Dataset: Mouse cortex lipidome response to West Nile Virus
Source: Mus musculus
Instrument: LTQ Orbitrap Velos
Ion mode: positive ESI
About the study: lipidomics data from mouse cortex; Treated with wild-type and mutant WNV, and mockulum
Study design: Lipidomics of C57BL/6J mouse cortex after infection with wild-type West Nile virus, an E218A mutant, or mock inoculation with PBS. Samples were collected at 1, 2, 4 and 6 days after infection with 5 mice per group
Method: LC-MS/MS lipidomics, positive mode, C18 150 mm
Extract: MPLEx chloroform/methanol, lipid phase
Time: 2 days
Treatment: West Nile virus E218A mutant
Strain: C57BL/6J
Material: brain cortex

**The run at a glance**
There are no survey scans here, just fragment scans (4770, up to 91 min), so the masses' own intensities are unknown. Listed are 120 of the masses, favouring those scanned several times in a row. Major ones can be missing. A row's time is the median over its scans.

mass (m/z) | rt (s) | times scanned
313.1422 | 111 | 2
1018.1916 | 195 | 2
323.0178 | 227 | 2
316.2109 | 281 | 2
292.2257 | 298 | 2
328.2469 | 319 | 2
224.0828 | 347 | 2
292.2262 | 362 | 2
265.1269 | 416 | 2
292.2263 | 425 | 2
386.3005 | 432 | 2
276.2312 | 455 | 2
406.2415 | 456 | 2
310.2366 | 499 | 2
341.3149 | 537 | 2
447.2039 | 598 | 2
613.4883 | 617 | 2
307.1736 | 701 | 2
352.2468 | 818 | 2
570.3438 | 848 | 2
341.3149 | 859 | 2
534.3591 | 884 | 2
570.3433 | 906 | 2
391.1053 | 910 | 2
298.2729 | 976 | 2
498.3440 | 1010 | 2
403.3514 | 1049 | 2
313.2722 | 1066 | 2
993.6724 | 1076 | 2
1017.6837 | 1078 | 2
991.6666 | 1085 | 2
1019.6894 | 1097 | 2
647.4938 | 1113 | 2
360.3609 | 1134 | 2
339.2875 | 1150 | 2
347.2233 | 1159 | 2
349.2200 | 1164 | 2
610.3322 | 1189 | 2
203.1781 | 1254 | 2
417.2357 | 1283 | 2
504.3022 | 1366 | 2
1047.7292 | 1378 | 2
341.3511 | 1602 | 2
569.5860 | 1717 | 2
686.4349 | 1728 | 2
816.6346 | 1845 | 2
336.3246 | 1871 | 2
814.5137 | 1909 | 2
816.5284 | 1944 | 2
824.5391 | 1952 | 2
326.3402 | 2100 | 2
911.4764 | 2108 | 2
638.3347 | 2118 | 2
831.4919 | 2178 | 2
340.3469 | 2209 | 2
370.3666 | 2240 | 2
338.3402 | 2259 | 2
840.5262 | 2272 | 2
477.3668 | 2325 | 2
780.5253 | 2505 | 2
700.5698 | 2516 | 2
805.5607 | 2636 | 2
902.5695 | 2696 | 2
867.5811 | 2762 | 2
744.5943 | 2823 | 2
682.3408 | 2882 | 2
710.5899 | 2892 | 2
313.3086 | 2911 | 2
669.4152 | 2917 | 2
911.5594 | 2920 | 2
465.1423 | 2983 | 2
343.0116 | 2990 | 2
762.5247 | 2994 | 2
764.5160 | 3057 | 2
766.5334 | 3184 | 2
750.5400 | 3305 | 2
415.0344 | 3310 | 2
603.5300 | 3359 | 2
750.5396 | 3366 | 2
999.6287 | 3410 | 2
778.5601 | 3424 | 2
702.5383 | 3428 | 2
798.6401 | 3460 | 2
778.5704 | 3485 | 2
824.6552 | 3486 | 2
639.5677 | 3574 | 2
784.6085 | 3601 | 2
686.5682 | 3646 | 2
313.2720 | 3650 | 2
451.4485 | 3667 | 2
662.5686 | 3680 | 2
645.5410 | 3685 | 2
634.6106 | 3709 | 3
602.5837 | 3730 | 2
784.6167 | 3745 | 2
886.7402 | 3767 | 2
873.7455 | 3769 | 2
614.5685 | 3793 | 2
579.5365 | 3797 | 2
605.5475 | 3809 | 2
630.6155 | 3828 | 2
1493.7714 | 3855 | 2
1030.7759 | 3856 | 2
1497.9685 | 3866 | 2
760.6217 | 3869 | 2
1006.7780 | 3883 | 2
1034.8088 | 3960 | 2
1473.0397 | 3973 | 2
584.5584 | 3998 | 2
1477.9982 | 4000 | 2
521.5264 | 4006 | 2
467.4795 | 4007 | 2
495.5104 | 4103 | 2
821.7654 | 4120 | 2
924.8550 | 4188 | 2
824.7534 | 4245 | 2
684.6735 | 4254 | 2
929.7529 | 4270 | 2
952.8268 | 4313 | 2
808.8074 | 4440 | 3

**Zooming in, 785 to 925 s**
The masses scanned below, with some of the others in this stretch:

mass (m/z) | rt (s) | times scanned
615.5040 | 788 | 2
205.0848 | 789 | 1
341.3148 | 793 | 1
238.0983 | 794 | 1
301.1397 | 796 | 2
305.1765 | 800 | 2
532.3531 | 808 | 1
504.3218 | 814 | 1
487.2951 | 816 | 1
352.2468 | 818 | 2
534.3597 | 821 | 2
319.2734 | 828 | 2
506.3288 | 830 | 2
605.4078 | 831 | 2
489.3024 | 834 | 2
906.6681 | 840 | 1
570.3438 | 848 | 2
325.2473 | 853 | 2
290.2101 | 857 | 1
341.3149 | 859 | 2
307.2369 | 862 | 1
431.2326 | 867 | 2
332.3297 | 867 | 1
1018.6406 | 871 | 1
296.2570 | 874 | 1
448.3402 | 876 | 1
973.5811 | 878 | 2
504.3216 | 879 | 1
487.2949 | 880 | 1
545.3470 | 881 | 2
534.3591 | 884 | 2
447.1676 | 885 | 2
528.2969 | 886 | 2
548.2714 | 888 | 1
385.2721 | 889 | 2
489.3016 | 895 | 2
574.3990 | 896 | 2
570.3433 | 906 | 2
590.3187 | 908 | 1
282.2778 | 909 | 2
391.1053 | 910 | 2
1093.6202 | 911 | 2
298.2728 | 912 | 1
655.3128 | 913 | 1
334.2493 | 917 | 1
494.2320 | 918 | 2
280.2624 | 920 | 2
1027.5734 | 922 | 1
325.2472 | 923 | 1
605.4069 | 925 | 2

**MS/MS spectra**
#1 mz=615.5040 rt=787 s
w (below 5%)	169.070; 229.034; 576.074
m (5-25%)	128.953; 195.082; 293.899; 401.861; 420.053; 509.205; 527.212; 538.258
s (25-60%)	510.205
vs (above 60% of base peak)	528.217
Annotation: Tentative composition C36H68N2NaO4+. This ion alone may not settle the call. Much of the strong signal is not assigned to this ion.

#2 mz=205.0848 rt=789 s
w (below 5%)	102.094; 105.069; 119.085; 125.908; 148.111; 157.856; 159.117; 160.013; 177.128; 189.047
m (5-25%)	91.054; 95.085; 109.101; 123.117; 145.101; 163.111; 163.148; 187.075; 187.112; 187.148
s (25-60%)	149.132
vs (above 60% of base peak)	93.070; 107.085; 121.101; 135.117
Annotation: Ion formula C12H13O3+; adduct and structure open.
Fragment ions: 91.054 = C7H7+ | 93.070 = C7H9+ | 107.085 = C8H11+ (C4H2O3 lost) | 121.101 = C9H13+ (C3O3 lost) | 187.075 = C12H11O2+ (H2O lost)

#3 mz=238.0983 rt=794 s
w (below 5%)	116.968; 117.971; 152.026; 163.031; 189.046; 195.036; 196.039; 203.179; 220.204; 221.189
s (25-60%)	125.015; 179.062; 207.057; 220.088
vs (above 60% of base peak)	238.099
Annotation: Ketamine, CNC1(c2ccccc2Cl)CCCCC1=O or a close isomer (C13H16ClNO, [M+H]+). Likely class: Benzene and substituted derivatives.
Fragment ions: 125.015 = C7H6Cl+ | 152.026 = C8H7ClN+ (C5H10O lost) | 163.031 = C10H8Cl+ (C3H9NO lost) | 179.062 = C11H12Cl+ (C2H5NO lost) | 189.046 = C12H10Cl+ | 207.057 = C12H12ClO+ (CH5N lost) | 220.088 = C13H15ClN+ (H2O lost) | 238.099 = C13H17ClNO+ (precursor)
Structure candidates for C13H16ClNO [M+H]+, most likely first: Ketamine, CNC1(c2ccccc2Cl)CCCCC1=O (46%) | other (54%)

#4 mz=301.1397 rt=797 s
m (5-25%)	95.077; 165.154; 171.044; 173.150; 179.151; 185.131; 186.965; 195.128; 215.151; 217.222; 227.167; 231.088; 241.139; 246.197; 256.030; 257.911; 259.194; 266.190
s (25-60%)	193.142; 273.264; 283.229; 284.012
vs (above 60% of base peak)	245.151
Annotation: Ion formula C16H22NaO4+; adduct and structure open. A better scan would help confirm this.

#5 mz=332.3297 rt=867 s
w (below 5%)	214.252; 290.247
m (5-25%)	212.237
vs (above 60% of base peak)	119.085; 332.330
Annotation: Ion formula C23H42N+; adduct and structure open. Likely class: Benzene and substituted derivatives.
Fragment ions: 119.085 = C9H11+ | 212.237 = C14H30N+ | 214.252 = C14H32N+ | 332.330 = C23H42N+ (precursor)

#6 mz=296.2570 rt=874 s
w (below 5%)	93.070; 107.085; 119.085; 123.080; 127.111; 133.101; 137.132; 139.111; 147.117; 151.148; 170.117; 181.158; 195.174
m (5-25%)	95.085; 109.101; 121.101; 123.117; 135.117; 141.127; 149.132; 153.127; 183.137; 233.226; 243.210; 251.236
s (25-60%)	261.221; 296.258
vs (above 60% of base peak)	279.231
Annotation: Ion formula C18H34NO2+; adduct and structure open.
Fragment ions: 95.085 = C7H11+ | 107.085 = C8H11+ | 109.101 = C8H13+ | 121.101 = C9H13+ | 123.117 = C9H15+ | 135.117 = C10H15+ | 137.132 = C10H17+ | 139.111 = C9H15O+ | 141.127 = C9H17O+ | 149.132 = C11H17+ | 153.127 = C10H17O+ | 183.137 = C11H19O2+ | 233.226 = C17H29+ (CH5NO2 lost) | 243.210 = C18H27+ (2 H2O + NH3 lost) | 251.236 = C17H31O+ (CH3NO lost) | 261.221 = C18H29O+ (H2O + NH3 lost) | 279.231 = C18H31O2+ (NH3 lost) | 296.258 = C18H34NO2+ (precursor)

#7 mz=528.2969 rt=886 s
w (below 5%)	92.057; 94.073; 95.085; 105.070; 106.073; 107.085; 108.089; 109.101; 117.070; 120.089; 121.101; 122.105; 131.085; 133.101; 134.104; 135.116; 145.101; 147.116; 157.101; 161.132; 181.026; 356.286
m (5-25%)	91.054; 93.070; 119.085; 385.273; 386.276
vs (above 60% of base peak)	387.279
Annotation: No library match. No confident formula. Precursor loses C2H8NO4P to 387.279. Fragments with one fitting formula: 119.085 C9H11+, 93.070 C7H9+, 91.054 C7H7+.

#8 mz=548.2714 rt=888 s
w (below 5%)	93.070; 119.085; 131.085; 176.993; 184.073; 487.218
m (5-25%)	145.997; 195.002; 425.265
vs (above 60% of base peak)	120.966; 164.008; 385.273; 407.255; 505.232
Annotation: A weak lead: LPE 22:6, C27H44NO7P, [M+Na]+.
Fragment ions: 145.997 = C2H6NNaO3P+ | 164.008 = C2H8NNaO4P+ | 195.002 = C3H9NaO6P+ | 385.273 = C25H37O3+ | 505.232 = C25H39NaO7P+ (C2H5N lost)

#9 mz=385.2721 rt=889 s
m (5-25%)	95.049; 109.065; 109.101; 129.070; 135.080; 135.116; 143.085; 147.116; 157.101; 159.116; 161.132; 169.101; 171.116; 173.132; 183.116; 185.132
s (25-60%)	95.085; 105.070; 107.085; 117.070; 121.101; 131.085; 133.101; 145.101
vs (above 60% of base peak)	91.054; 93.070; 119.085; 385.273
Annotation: Ion formula C25H37O3+; adduct and structure open.
Fragment ions: 91.054 = C7H7+ | 93.070 = C7H9+ | 95.049 = C6H7O+ | 95.085 = C7H11+ | 105.070 = C8H9+ | 107.085 = C8H11+ | 109.065 = C7H9O+ | 109.101 = C8H13+ | 117.070 = C9H9+ | 119.085 = C9H11+ | 121.101 = C9H13+ | 129.070 = C10H9+ | 131.085 = C10H11+ | 133.101 = C10H13+ | 135.080 = C9H11O+ | 135.116 = C10H15+ | 143.085 = C11H11+ | 145.101 = C11H13+ | 147.116 = C11H15+ | 157.101 = C12H13+ | 159.116 = C12H15+ | 161.132 = C12H17+ | 169.101 = C13H13+ | 171.116 = C13H15+ | 173.132 = C13H17+ | 183.116 = C14H15+ | 185.132 = C14H17+ | 385.273 = C25H37O3+ (precursor)

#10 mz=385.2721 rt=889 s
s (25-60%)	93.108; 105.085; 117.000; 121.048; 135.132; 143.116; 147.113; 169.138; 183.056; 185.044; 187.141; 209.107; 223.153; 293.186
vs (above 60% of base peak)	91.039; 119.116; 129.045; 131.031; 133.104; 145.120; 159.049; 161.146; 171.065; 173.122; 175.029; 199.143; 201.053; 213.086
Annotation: Ion formula C25H37O3+; adduct and structure open. A better scan would help confirm this. Much of the strong signal is not assigned to this ion.

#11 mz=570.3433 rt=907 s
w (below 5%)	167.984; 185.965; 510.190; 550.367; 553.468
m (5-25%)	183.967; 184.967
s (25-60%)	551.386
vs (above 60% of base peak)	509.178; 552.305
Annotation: Tentative composition C30H51NO7P+. The selected precursor is its M+2 isotope peak.

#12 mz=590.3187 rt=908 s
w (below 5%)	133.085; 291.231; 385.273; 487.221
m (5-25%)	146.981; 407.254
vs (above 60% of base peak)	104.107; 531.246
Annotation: A weak lead: LPC 22:6, C30H50NO7P, [M+Na]+.
Fragment ions: 104.107 = C5H14NO+ | 146.981 = C2H5NaO4P+ | 531.246 = C27H41NaO7P+ (C3H9N lost)

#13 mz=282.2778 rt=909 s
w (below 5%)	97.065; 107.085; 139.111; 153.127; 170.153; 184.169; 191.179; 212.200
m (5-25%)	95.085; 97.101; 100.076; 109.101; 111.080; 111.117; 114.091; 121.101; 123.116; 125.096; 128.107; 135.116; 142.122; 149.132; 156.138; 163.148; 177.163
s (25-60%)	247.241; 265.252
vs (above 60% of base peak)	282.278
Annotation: A weak lead: FA 18:1 amide, C18H35NO, [M+H]+.
Fragment ions: 95.085 = C7H11+ | 97.065 = C6H9O+ | 97.101 = C7H13+ | 100.076 = C5H10NO+ | 107.085 = C8H11+ | 109.101 = C8H13+ | 111.080 = C7H11O+ | 111.117 = C8H15+ | 114.091 = C6H12NO+ | 121.101 = C9H13+ | 123.116 = C9H15+ | 125.096 = C8H13O+ | 128.107 = C7H14NO+ | 135.116 = C10H15+ | 139.111 = C9H15O+ | 142.122 = C8H16NO+ | 149.132 = C11H17+ | 153.127 = C10H17O+ | 156.138 = C9H18NO+ | 170.153 = C10H20NO+ | 184.169 = C11H22NO+ (C7H14 lost) | 212.200 = C13H26NO+ (C5H10 lost) | 247.241 = C18H31+ (H2O + NH3 lost) | 265.252 = C18H33O+ (NH3 lost) | 282.278 = C18H36NO+ (precursor)

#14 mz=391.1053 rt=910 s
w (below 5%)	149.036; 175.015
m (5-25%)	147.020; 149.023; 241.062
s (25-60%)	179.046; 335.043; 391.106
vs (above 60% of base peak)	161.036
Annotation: Reads as metal adduct ion.

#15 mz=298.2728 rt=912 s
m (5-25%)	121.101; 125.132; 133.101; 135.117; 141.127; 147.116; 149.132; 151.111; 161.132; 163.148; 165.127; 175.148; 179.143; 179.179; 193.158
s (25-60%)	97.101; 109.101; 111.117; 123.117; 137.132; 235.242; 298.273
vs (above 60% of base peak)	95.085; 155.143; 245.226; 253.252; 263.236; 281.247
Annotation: Ion formula C18H36NO2+; adduct and structure open.
Fragment ions: 95.085 = C7H11+ | 97.101 = C7H13+ | 109.101 = C8H13+ | 111.117 = C8H15+ | 121.101 = C9H13+ | 123.117 = C9H15+ | 125.132 = C9H17+ | 133.101 = C10H13+ | 135.117 = C10H15+ | 137.132 = C10H17+ | 141.127 = C9H17O+ | 147.116 = C11H15+ | 149.132 = C11H17+ | 151.111 = C10H15O+ | 155.143 = C10H19O+ | 161.132 = C12H17+ | 163.148 = C12H19+ | 179.179 = C13H23+ | 235.242 = C17H31+ (CH5NO2 lost) | 245.226 = C18H29+ (2 H2O + NH3 lost) | 253.252 = C17H33O+ (CH3NO lost) | 263.236 = C18H31O+ (H2O + NH3 lost) | 281.247 = C18H33O2+ (NH3 lost) | 298.273 = C18H36NO2+ (precursor)

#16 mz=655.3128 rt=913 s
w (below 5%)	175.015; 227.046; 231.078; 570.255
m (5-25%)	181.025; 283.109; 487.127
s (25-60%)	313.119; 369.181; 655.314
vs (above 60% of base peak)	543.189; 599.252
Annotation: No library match. Formula candidates: C40H44N2NaO5+ 0.27. Precursor loses C4H8 to 599.252.

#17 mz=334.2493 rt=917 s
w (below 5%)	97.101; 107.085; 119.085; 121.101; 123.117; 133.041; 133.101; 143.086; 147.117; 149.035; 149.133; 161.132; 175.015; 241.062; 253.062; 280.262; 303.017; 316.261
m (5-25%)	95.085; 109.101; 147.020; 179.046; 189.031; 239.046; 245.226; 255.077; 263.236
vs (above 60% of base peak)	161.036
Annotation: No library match. No confident formula. Fragments with one fitting formula: 109.101 C8H13+, 95.085 C7H11+.

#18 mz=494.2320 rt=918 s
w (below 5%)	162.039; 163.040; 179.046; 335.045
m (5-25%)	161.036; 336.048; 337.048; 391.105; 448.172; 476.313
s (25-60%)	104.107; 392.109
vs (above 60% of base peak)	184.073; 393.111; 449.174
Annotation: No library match. No confident formula. Precursor loses C2H7N to 449.174. Fragments with one fitting formula: 104.107 C5H14NO+. Possible markers: 104.107 (choline).

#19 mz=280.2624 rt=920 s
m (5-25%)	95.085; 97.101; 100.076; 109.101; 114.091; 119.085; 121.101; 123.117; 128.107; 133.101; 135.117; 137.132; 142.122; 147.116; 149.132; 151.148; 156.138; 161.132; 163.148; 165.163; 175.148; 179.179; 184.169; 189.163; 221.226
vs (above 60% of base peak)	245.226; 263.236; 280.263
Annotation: Likely the lipid FA 18:2 amide (C18H33NO, [M+H]+).
Fragment ions: 95.085 = C7H11+ | 97.101 = C7H13+ | 100.076 = C5H10NO+ | 109.101 = C8H13+ | 114.091 = C6H12NO+ | 119.085 = C9H11+ | 121.101 = C9H13+ | 123.117 = C9H15+ | 128.107 = C7H14NO+ | 133.101 = C10H13+ | 135.117 = C10H15+ | 137.132 = C10H17+ | 142.122 = C8H16NO+ | 147.116 = C11H15+ | 149.132 = C11H17+ | 151.148 = C11H19+ | 156.138 = C9H18NO+ | 163.148 = C12H19+ | 165.163 = C12H21+ | 179.179 = C13H23+ | 184.169 = C11H22NO+ (C7H12 lost) | 221.226 = C16H29+ (C2H5NO lost) | 245.226 = C18H29+ (H2O + NH3 lost) | 263.236 = C18H31O+ (NH3 lost) | 280.263 = C18H34NO+ (precursor)

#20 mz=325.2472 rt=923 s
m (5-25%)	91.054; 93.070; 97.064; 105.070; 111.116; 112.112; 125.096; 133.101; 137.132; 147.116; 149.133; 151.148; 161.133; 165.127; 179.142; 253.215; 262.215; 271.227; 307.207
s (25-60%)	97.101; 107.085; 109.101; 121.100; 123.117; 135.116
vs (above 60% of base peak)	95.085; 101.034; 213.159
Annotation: Tentative composition C18H33N2O3+.
Fragment ions: 91.054 = C7H7+ | 93.070 = C7H9+ | 95.085 = C7H11+ | 97.064 = C6H9O+ | 97.101 = C7H13+ | 101.034 = C3H5N2O2+ | 105.070 = C8H9+ | 107.085 = C8H11+ | 109.101 = C8H13+ | 111.116 = C8H15+ | 112.112 = C7H14N+ | 121.100 = C9H13+ | 123.117 = C9H15+ | 125.096 = C8H13O+ | 133.101 = C10H13+ | 135.116 = C10H15+ | 137.132 = C10H17+ | 147.116 = C11H15+ | 149.133 = C11H17+ | 151.148 = C11H19+ | 161.133 = C12H17+ | 165.127 = C11H17O+ | 213.159 = C11H21N2O2+ | 253.215 = C16H29O2+ (C2H4N2O lost) | 262.215 = C17H28NO+ (CH5NO2 lost) | 271.227 = C16H31O3+ (C2H2N2 lost)

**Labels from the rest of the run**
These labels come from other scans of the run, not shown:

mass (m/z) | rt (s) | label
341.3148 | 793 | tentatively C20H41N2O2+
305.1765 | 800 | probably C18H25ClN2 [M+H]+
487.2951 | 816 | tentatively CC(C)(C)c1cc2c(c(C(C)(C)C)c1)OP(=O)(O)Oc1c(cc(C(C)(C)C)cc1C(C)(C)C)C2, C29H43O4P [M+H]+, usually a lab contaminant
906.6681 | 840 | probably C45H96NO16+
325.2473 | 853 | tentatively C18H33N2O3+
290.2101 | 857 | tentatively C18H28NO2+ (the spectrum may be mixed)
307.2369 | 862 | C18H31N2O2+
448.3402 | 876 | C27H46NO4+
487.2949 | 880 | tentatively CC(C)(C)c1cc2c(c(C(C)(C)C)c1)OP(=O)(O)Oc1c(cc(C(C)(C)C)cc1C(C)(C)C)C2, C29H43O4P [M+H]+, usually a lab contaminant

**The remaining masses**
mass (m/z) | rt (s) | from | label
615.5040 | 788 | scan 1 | tentatively C36H68N2NaO4+ (the spectrum may be mixed)
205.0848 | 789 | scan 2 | C12H13O3+
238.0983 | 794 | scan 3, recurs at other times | Ketamine or an isomer, C13H16ClNO [M+H]+ (perhaps background, or a peak's tail)
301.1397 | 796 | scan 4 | probably C16H22NaO4+
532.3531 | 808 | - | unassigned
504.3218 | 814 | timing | probably [M+NH4]+ of the molecule that gives 487.2951 (C29H43O4P), usually a lab contaminant
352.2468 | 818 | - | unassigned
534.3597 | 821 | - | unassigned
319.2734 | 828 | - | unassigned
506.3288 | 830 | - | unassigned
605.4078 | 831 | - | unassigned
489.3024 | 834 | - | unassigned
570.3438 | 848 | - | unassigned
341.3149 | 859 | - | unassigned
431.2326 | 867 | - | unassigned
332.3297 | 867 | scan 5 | C23H42N+
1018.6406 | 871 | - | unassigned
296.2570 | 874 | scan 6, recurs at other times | C18H34NO2+ (perhaps background, or a peak's tail)
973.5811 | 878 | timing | probably [2M+H]+ of the molecule that gives 487.2949 (C29H43O4P), usually a lab contaminant
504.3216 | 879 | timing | probably [M+NH4]+ of the molecule that gives 487.2949 (C29H43O4P), usually a lab contaminant
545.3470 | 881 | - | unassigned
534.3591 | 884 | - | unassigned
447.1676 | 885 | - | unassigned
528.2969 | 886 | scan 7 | unassigned
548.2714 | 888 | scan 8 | tentatively LPE 22:6, C27H44NO7P [M+Na]+
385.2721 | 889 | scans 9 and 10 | C25H37O3+
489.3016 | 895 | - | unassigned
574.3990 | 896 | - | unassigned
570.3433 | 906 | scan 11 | perhaps an isotope peak of C30H51NO7P+
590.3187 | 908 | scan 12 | tentatively LPC 22:6, C30H50NO7P [M+Na]+
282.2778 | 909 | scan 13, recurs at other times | tentatively FA 18:1 amide, C18H35NO [M+H]+, usually a lab contaminant (perhaps background, or a peak's tail)
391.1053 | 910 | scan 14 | probably a metal adduct ion
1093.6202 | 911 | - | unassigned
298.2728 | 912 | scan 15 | C18H36NO2+
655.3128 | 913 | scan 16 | unassigned
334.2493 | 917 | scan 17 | unassigned
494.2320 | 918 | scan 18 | unassigned
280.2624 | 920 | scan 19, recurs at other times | likely FA 18:2 amide, C18H33NO [M+H]+ (perhaps background, or a peak's tail)
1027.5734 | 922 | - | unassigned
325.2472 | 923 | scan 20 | tentatively C18H33N2O3+
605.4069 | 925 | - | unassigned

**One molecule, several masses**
- At 816 s, 2 masses probably come from one molecule, tentatively CC(C)(C)c1cc2c(c(C(C)(C)C)c1)OP(=O)(O)Oc1c(cc(C(C)(C)C)cc1C(C)(C)C)C2 (C29H43O4P), usually a lab contaminant: 487.2951 [M+H]+ and 504.3218 [M+NH4]+.
- At 880 s, 3 masses probably come from one molecule, tentatively CC(C)(C)c1cc2c(c(C(C)(C)C)c1)OP(=O)(O)Oc1c(cc(C(C)(C)C)cc1C(C)(C)C)C2 (C29H43O4P), usually a lab contaminant: 487.2949 [M+H]+, 504.3216 [M+NH4]+ and 973.5811 [2M+H]+.